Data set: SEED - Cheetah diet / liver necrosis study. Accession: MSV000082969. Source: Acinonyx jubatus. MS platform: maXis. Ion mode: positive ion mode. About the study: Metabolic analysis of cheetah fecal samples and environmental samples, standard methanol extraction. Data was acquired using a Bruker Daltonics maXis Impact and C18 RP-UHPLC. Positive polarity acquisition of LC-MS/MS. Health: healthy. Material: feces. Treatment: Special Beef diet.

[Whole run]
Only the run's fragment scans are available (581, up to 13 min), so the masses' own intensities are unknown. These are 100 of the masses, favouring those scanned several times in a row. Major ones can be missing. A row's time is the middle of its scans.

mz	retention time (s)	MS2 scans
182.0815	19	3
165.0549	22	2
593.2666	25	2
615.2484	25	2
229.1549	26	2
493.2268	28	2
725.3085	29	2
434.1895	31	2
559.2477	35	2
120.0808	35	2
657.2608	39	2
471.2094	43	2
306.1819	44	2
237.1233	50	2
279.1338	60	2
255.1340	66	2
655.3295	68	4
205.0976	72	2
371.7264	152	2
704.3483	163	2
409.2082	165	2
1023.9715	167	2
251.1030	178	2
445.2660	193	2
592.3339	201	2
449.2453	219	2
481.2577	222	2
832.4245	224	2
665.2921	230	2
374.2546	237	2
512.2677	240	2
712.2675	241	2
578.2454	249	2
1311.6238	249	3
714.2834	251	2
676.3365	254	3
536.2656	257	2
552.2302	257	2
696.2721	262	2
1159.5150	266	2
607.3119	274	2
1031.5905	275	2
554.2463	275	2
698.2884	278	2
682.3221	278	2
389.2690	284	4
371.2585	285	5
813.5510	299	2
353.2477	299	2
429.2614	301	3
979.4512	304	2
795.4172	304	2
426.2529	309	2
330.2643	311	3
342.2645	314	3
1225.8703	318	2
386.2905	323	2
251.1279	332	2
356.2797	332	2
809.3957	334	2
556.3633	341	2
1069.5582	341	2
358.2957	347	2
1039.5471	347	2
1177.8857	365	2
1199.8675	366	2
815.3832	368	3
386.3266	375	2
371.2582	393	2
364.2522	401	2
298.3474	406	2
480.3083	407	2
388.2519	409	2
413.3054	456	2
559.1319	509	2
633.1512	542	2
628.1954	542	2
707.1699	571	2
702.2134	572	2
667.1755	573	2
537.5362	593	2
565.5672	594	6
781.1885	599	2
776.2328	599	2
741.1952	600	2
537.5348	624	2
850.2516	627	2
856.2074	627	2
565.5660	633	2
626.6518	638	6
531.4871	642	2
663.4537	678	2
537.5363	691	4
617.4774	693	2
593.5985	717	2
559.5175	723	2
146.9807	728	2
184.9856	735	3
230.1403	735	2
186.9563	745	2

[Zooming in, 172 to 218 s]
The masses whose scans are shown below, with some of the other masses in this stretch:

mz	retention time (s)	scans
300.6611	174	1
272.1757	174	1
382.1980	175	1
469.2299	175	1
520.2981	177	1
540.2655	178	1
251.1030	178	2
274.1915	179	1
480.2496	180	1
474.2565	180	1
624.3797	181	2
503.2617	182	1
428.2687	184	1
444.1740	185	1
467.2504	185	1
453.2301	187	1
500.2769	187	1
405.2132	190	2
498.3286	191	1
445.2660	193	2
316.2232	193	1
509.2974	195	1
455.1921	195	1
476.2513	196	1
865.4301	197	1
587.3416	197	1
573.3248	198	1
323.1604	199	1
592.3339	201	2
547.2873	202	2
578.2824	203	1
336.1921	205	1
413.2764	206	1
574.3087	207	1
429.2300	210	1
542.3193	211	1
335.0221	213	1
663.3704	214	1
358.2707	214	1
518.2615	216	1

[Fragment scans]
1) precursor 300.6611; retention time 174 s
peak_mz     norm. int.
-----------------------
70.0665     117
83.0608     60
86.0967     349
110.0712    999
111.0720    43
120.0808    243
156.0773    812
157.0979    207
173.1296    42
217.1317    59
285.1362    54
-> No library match. Formula: undetermined. Small ions: 86.0967 C5H12N+, 83.0608 C4H7N2+. Possible markers: 86.0967 (leucine or isoleucine immonium).

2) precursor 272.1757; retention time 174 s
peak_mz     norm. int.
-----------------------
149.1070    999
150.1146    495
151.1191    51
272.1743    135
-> Ion C16H22N3O+, likely [M+H]+ of C16H21N3O; structure open. (p = 0.81).
Structure candidates for C16H21N3O [M+H]+, most likely first:
CC(C)c1cc(N)cc(CC(C)c2cc(=O)cc[nH]2)n1, p=0.06
Cc1c(CCc2ccc(N)c(O)c2)nc2n1CCCC2, p=0.03
ON=C1C2CN3CCN(C2)CC1(Cc1ccccc1)C3, p=0.03
something else, p=0.88
Peak formulas, by exact mass:
m/z 272.1743 precursor
m/z 150.1146 C9H14N2+•
m/z 149.1070 C9H13N2+

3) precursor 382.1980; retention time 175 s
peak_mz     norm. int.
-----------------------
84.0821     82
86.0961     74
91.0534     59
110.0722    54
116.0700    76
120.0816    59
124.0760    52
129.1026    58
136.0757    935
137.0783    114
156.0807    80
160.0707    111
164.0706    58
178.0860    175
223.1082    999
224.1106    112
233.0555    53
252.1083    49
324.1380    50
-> [M+H]+ of C18H27N3O6; a weak lead is Ser-Tyr-Ile, CCC(C)C(NC(=O)C(Cc1ccc(O)cc1)NC(=O)C(N)CO)C(=O)O or something close to it. (p = 0.51).
Structure candidates for C18H27N3O6 [M+H]+, most likely first:
Ser-Tyr-Ile, CCC(C)C(NC(=O)C(Cc1ccc(O)cc1)NC(=O)C(N)CO)C(=O)O, p=0.17
Ser-Tyr-Leu, CC(C)CC(NC(=O)C(Cc1ccc(O)cc1)NC(=O)C(N)CO)C(=O)O, p=0.13
something else, p=0.70
Peak formulas, by exact mass:
m/z 223.1082 C11H15N2O3+
m/z 178.0860 C10H12NO2+
m/z 164.0706 C9H10NO2+
m/z 156.0807 C11H10N+
m/z 136.0757 C8H10NO+
m/z 129.1026 C6H13N2O+
m/z 124.0760 C7H10NO+
m/z 120.0816 C8H10N+
m/z 116.0700 C5H10NO2+
m/z 110.0722 C5H8N3+
m/z 91.0534 C7H7+
m/z 86.0961 C5H12N+

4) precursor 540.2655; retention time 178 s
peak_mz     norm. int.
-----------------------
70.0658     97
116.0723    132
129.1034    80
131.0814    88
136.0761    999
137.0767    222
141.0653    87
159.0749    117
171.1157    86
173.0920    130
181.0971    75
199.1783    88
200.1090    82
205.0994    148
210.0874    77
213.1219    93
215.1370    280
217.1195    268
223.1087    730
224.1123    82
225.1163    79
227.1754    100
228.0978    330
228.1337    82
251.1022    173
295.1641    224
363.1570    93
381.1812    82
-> [M+H]+ of C24H37N5O9; a weak lead is CCC(C)C(NC(=O)C(C)NC(=O)C(Cc1ccc(O)cc1)NC(=O)C(N)CO)C(=O)NC(CO)C(=O)O or something close to it. (p = 0.50). Likely class: Polypeptides.
Peak formulas, by exact mass:
m/z 381.1812 C22H25N2O4+
m/z 363.1570 C18H23N2O6+
m/z 251.1022 C12H15N2O4+
m/z 228.1337 C10H18N3O3+
m/z 228.0978 C9H14N3O4+
m/z 227.1754 C12H23N2O2+
m/z 223.1087 C11H15N2O3+
m/z 217.1195 C9H17N2O4+
m/z 210.0874 C9H12N3O3+
m/z 181.0971 C9H13N2O2+
m/z 173.0920 C7H13N2O3+
m/z 141.0653 C6H9N2O2+
m/z 136.0761 C8H10NO+
m/z 131.0814 C5H11N2O2+
m/z 70.0658 C4H8N+

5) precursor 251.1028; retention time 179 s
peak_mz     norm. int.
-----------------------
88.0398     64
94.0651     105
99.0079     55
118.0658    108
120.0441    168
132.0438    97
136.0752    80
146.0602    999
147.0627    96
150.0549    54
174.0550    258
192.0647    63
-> Level 3: C12H14N2O4 | [M+H]+ | CC(=O)NC(CC(=O)c1ccccc1N)C(=O)O or isomer.
Peak formulas, by exact mass:
m/z 174.0550 C10H8NO2+
m/z 150.0549 C8H8NO2+
m/z 146.0602 C9H8NO+
m/z 136.0752 C8H10NO+
m/z 132.0438 C8H6NO+
m/z 120.0441 C7H6NO+
m/z 99.0079 C4H3O3+
m/z 94.0651 C6H8N+
m/z 88.0398 C3H6NO2+

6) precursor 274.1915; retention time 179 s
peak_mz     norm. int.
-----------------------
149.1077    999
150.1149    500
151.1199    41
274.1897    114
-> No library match. Ranked ion formulas (unconfirmed): C16H24N3O+, score 0.87. Top candidate: [M+H]+ of C16H23N3O. Small ions: 149.1077 C9H13N2+.

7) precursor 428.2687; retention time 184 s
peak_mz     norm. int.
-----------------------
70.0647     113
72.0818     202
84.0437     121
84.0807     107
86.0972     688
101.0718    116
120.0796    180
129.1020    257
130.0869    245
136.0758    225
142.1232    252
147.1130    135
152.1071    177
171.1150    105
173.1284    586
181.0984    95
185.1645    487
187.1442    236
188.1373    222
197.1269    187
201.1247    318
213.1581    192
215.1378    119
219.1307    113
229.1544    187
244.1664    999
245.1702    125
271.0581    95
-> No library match. Formula: undetermined. Small ions: 152.1071 C9H14NO+, 147.1130 C6H15N2O2+, 142.1232 C8H16NO+, 136.0758 C8H10NO+, 130.0869 C6H12NO2+, 84.0807 C5H10N+, 70.0647 C4H8N+. Possible markers: 136.0758 (tyrosine immonium).

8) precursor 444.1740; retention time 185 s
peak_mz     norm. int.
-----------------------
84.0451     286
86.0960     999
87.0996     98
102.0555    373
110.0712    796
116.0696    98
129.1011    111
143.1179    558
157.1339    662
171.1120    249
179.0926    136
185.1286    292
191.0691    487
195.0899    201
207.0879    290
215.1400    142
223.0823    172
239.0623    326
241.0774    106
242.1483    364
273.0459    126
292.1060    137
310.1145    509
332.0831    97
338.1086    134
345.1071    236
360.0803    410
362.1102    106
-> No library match. Formula: undetermined. Small ions: 157.1339 C8H17N2O+, 143.1179 C7H15N2O+, 110.0712 C5H8N3+, 102.0555 C4H8NO2+, 86.0960 C5H12N+, 84.0451 C4H6NO+. Possible markers: 110.0712 (histidine immonium), 86.0960 (leucine or isoleucine immonium), 84.0451 (glutamate or glutamine fragment).

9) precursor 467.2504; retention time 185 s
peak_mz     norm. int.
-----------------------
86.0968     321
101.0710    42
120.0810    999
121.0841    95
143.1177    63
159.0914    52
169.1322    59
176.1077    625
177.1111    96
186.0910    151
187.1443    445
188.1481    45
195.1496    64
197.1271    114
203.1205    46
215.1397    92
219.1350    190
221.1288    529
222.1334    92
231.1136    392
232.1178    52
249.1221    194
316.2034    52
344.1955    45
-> Ion C22H35N4O7+, likely [M+H]+ of C22H34N4O7; structure open. (p = 1.00). Likely class: Polypeptides.
Structure candidates for C22H34N4O7 [M+H]+, most likely first:
CC(C)CC(NC(=O)C(NC(=O)C(N)Cc1ccccc1)C(C)O)C(=O)NC(CO)C(=O)O (in silico), p=0.16
CCC(C)C(NC(=O)C(NC(=O)C(N)Cc1ccccc1)C(C)O)C(=O)NC(CO)C(=O)O (in silico), p=0.07
something else, p=0.77
Peak formulas, by exact mass:
m/z 231.1136 C13H15N2O2+
m/z 221.1288 C12H17N2O2+
m/z 219.1350 C9H19N2O4+
m/z 215.1397 C10H19N2O3+
m/z 195.1496 C11H19N2O+
m/z 187.1443 C9H19N2O2+
m/z 186.0910 C12H12NO+
m/z 176.1077 C11H14NO+
m/z 159.0914 C10H11N2+
m/z 143.1177 C7H15N2O+
m/z 120.0810 C8H10N+
m/z 101.0710 C4H9N2O+
m/z 86.0968 C5H12N+

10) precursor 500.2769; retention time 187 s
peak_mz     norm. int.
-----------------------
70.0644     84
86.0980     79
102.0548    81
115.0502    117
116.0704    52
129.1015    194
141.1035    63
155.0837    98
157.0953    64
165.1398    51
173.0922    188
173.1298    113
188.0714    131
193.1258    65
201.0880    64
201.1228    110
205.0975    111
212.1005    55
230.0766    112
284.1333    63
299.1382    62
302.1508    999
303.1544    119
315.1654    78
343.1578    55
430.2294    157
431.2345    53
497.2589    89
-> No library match. Formula: undetermined. Small ions: 173.0922 C7H13N2O3+, 116.0704 C5H10NO2+, 115.0502 C4H7N2O2+, 102.0548 C4H8NO2+.

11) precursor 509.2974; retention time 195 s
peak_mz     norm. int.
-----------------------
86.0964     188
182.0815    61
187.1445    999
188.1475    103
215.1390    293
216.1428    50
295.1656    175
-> Ion C25H41N4O7+, likely [M+H]+ of C25H40N4O7; structure open. (p = 0.99). Likely class: Polypeptides.
Structure candidates for C25H40N4O7 [M+H]+, most likely first:
CCC(C)C(NC(=O)C(N)C(C)O)C(=O)NC(CC(C)C)C(=O)NC(Cc1ccc(O)cc1)C(=O)O (in silico), p=0.07
CC(C)CC(NC(=O)C(CC(C)C)NC(=O)C(N)C(C)O)C(=O)NC(Cc1ccc(O)cc1)C(=O)O (in silico), p=0.04
something else, p=0.89
Peak formulas, by exact mass:
m/z 295.1656 C15H23N2O4+
m/z 215.1390 C10H19N2O3+
m/z 187.1445 C9H19N2O2+
m/z 182.0815 C9H12NO3+
m/z 86.0964 C5H12N+

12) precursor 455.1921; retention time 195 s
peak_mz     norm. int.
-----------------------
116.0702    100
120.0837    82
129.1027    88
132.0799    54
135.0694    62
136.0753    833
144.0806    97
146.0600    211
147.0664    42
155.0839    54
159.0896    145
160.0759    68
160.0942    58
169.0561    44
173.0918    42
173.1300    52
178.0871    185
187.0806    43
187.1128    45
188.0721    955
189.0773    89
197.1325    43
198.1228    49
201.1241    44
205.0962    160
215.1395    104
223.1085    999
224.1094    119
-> Likely NC(CO)C(=O)NC(Cc1ccc(O)cc1)C(=O)NC(Cc1c[nH]c2ccccc12)C(=O)O or a close isomer (C23H26N4O6, [M+H]+). (p = 0.72). Likely class: Polypeptides.
Peak formulas, by exact mass:
m/z 223.1085 C11H15N2O3+
m/z 215.1395 C10H19N2O3+
m/z 201.1241 C9H17N2O3+
m/z 197.1325 C15H17+
m/z 187.1128 C13H15O+
m/z 178.0871 C10H12NO2+
m/z 173.0918 C7H13N2O3+
m/z 160.0759 C10H10NO+
m/z 146.0600 C9H8NO+
m/z 144.0806 C10H10N+
m/z 136.0753 C8H10NO+
m/z 129.1027 C6H13N2O+
m/z 116.0702 C5H10NO2+

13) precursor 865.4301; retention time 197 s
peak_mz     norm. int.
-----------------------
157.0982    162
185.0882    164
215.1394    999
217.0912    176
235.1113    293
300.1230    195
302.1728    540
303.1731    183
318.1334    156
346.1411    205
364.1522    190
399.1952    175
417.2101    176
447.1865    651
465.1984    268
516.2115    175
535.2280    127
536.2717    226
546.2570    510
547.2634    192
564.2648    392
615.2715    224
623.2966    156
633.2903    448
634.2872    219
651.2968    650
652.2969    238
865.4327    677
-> Ion formula probably C39H61N8O14+. (p = 0.69).
Peak formulas, by exact mass:
m/z 865.4327 precursor
m/z 634.2872 C32H44NO12+
m/z 623.2966 C34H43N2O9+
m/z 318.1334 C17H20NO5+
m/z 302.1728 C14H20N7O+
m/z 300.1230 C17H18NO4+
m/z 235.1113 C17H15O+
m/z 215.1394 C10H19N2O3+
m/z 157.0982 C7H13N2O2+

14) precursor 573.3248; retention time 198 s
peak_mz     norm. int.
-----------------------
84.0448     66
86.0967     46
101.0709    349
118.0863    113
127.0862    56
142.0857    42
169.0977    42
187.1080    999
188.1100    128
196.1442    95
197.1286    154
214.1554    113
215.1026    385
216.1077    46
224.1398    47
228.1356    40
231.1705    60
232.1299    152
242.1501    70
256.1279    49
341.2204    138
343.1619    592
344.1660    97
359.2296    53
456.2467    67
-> Ion C25H45N6O9+, likely [M+H]+ of C25H44N6O9; structure open. (p = 0.92). Likely class: Carboxylic acids and derivatives.
Structure candidates for C25H44N6O9 [M+H]+, most likely first:
CC(C)CC(NC(=O)C(CCC(N)=O)NC(=O)C(NC(=O)C(N)CC(=O)O)C(C)C)C(=O)NC(C(=O)O)C(C)C (in silico), p=0.07
CCC(C)C(NC(=O)C(CCC(N)=O)NC(=O)C(NC(=O)C(N)CC(=O)O)C(C)C)C(=O)NC(C(=O)O)C(C)C (in silico), p=0.04
something else, p=0.89
Peak formulas, by exact mass:
m/z 456.2467 C20H34N5O7+
m/z 359.2296 C16H31N4O5+
m/z 343.1619 C14H23N4O6+
m/z 341.2204 C18H31NO5+•
m/z 242.1501 C11H20N3O3+
m/z 232.1299 C9H18N3O4+
m/z 231.1705 C11H23N2O3+
m/z 224.1398 C11H18N3O2+
m/z 215.1026 C9H15N2O4+
m/z 214.1554 C10H20N3O2+
m/z 197.1286 C10H17N2O2+
m/z 196.1442 C10H18N3O+
m/z 187.1080 C8H15N2O3+
m/z 169.0977 C8H13N2O2+
m/z 142.0857 C7H12NO2+
m/z 127.0862 C6H11N2O+
m/z 118.0863 C5H12NO2+
m/z 101.0709 C4H9N2O+
m/z 86.0967 C5H12N+
m/z 84.0448 C4H6NO+

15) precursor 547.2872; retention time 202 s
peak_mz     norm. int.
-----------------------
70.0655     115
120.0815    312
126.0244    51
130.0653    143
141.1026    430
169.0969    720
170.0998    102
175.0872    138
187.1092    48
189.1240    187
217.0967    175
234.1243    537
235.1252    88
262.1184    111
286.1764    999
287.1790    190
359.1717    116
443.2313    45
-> Ion C26H39N6O7+, likely [M+H]+ of C26H38N6O7; structure open. (p = 0.99). Likely class: Polypeptides.
Structure candidates for C26H38N6O7 [M+H]+, most likely first:
CC(NC(=O)C1CCCN1C(=O)C(Cc1ccccc1)NC(=O)C(N)CC(N)=O)C(=O)NC(C(=O)O)C(C)C (in silico), p=0.23
something else, p=0.77
Peak formulas, by exact mass:
m/z 359.1717 C18H23N4O4+
m/z 286.1764 C13H24N3O4+
m/z 262.1184 C13H16N3O3+
m/z 234.1243 C12H16N3O2+
m/z 217.0967 C12H13N2O2+
m/z 189.1240 C8H17N2O3+
m/z 175.0872 C10H11N2O+
m/z 169.0969 C8H13N2O2+
m/z 141.1026 C7H13N2O+
m/z 130.0653 C9H8N+
m/z 120.0815 C8H10N+
m/z 70.0655 C4H8N+

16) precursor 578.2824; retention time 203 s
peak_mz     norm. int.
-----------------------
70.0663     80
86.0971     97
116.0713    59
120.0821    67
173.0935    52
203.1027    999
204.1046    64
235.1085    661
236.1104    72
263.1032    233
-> The ion is C27H40N5O9+. (p = 0.99). Likely class: Polypeptides.
Peak formulas, by exact mass:
m/z 263.1032 C13H15N2O4+
m/z 235.1085 C12H15N2O3+
m/z 203.1027 C8H15N2O4+
m/z 116.0713 C5H10NO2+
m/z 86.0971 C5H12N+

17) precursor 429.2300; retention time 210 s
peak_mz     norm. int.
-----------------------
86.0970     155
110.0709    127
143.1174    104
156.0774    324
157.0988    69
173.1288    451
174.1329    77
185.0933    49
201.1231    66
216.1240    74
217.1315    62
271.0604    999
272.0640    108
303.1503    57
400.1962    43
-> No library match. Formula: undetermined. Small ions: 173.1288 C8H17N2O2+, 110.0709 C5H8N3+, 86.0970 C5H12N+. Possible markers: 86.0970 (leucine or isoleucine immonium).

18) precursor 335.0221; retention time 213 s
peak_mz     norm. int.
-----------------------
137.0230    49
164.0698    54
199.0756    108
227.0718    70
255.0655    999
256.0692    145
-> Ion C15H11O7S+, likely [M+H]+ of C15H10O7S; structure open. (p = 0.98). Likely class: Isoflavonoids.
Structure candidates for C15H10O7S [M+H]+, most likely first:
[3-(4-hydroxyphenyl)-4-oxochromen-7-yl] hydrogen sulfate, O=c1c(-c2ccc(O)cc2)coc2cc(OS(=O)(=O)O)ccc12, p=0.19
Daidzein 4'-sulfate, O=c1c(-c2ccc(OS(=O)(=O)O)cc2)coc2cc(O)ccc12, p=0.12
something else, p=0.69
Peak formulas, by exact mass:
m/z 255.0655 C15H11O4+
m/z 199.0756 C13H11O2+
m/z 137.0230 C7H5O3+

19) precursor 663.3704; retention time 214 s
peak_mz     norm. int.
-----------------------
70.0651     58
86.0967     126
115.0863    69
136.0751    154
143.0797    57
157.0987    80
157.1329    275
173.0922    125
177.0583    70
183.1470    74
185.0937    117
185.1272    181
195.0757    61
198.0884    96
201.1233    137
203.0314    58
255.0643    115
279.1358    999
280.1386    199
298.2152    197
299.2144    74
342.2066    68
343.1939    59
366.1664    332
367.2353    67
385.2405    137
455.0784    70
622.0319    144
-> Ion C32H51N6O9+, likely [M+H]+ of C32H50N6O9; structure open. (p = 0.91). Likely class: Polypeptides.
Peak formulas, by exact mass:
m/z 385.2405 C13H33N6O7+
m/z 367.2353 C18H31N4O4+
m/z 366.1664 C17H24N3O6+
m/z 343.1939 C10H27N6O7+
m/z 342.2066 C21H28NO3+
m/z 279.1358 C15H15N6+
m/z 255.0643 C13H9N3O3+•
m/z 201.1233 C9H17N2O3+
m/z 198.0884 C8H12N3O3+
m/z 173.0922 C7H13N2O3+
m/z 157.1329 C8H17N2O+
m/z 136.0751 C8H10NO+
m/z 115.0863 C5H11N2O+
m/z 86.0967 C5H12N+
m/z 70.0651 C4H8N+

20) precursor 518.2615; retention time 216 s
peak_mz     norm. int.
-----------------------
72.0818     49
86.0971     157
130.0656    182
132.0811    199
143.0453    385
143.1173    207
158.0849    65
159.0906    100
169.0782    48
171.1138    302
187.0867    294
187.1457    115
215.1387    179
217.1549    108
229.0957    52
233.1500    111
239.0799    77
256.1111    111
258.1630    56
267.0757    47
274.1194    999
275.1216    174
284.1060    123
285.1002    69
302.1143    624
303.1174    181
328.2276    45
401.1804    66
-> Ion C25H36N5O7+, likely [M+H]+ of C25H35N5O7; structure open. (p = 0.97). Likely class: Polypeptides.
Structure candidates for C25H35N5O7 [M+H]+, most likely first:
CC(C)C(NC(=O)C(NC(=O)C(Cc1c[nH]c2ccccc12)NC(=O)C(N)CC(=O)O)C(C)C)C(=O)O (in silico), p=0.16
something else, p=0.84
Peak formulas, by exact mass:
m/z 328.2276 C21H30NO2+
m/z 302.1143 C15H16N3O4+
m/z 284.1060 C18H12N4+•
m/z 274.1194 C14H16N3O3+
m/z 233.1500 C10H21N2O4+
m/z 217.1549 C10H21N2O3+
m/z 215.1387 C10H19N2O3+
m/z 187.0867 C11H11N2O+
m/z 171.1138 C8H15N2O2+
m/z 143.1173 C7H15N2O+
m/z 143.0453 C5H7N2O3+
m/z 132.0811 C9H10N+
m/z 130.0656 C9H8N+
m/z 86.0971 C5H12N+
m/z 72.0818 C4H10N+

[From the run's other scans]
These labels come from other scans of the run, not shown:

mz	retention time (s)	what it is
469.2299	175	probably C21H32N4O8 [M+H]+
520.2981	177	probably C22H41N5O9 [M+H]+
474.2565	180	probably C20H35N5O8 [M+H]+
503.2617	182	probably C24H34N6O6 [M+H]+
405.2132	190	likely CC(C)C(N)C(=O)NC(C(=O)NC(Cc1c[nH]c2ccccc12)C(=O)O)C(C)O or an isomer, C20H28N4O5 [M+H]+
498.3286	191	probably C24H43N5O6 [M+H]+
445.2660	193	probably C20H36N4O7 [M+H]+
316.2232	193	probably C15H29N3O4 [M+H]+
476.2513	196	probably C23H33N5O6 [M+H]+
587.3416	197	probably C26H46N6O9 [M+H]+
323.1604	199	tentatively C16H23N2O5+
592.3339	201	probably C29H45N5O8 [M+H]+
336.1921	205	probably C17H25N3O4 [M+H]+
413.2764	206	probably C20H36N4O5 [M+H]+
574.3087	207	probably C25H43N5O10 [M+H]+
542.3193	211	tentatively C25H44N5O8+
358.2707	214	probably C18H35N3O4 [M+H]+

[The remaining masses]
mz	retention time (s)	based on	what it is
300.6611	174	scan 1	no label
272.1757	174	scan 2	probably C16H21N3O [M+H]+
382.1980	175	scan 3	tentatively Ser-Tyr-Ile or an isomer, C18H27N3O6 [M+H]+
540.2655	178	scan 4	tentatively CCC(C)C(NC(=O)C(C)NC(=O)C(Cc1ccc(O)cc1)NC(=O)C(N)CO)C(=O)NC(CO)C(=O)O or an isomer, C24H37N5O9 [M+H]+
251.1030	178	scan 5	tentatively CC(=O)NC(CC(=O)c1ccccc1N)C(=O)O or an isomer, C12H14N2O4 [M+H]+
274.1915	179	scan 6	no label
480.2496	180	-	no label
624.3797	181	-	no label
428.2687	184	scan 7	no label
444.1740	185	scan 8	no label
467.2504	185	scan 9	probably C22H34N4O7 [M+H]+
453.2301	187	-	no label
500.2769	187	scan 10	no label
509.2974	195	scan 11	probably C25H40N4O7 [M+H]+
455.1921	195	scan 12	likely NC(CO)C(=O)NC(Cc1ccc(O)cc1)C(=O)NC(Cc1c[nH]c2ccccc12)C(=O)O or an isomer, C23H26N4O6 [M+H]+
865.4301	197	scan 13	tentatively C39H61N8O14+
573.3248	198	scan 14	probably C25H44N6O9 [M+H]+
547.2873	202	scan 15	probably C26H38N6O7 [M+H]+
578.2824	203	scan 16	C27H40N5O9+
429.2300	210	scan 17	no label
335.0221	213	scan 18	probably C15H10O7S [M+H]+
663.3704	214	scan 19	probably C32H50N6O9 [M+H]+
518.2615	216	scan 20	probably C25H35N5O7 [M+H]+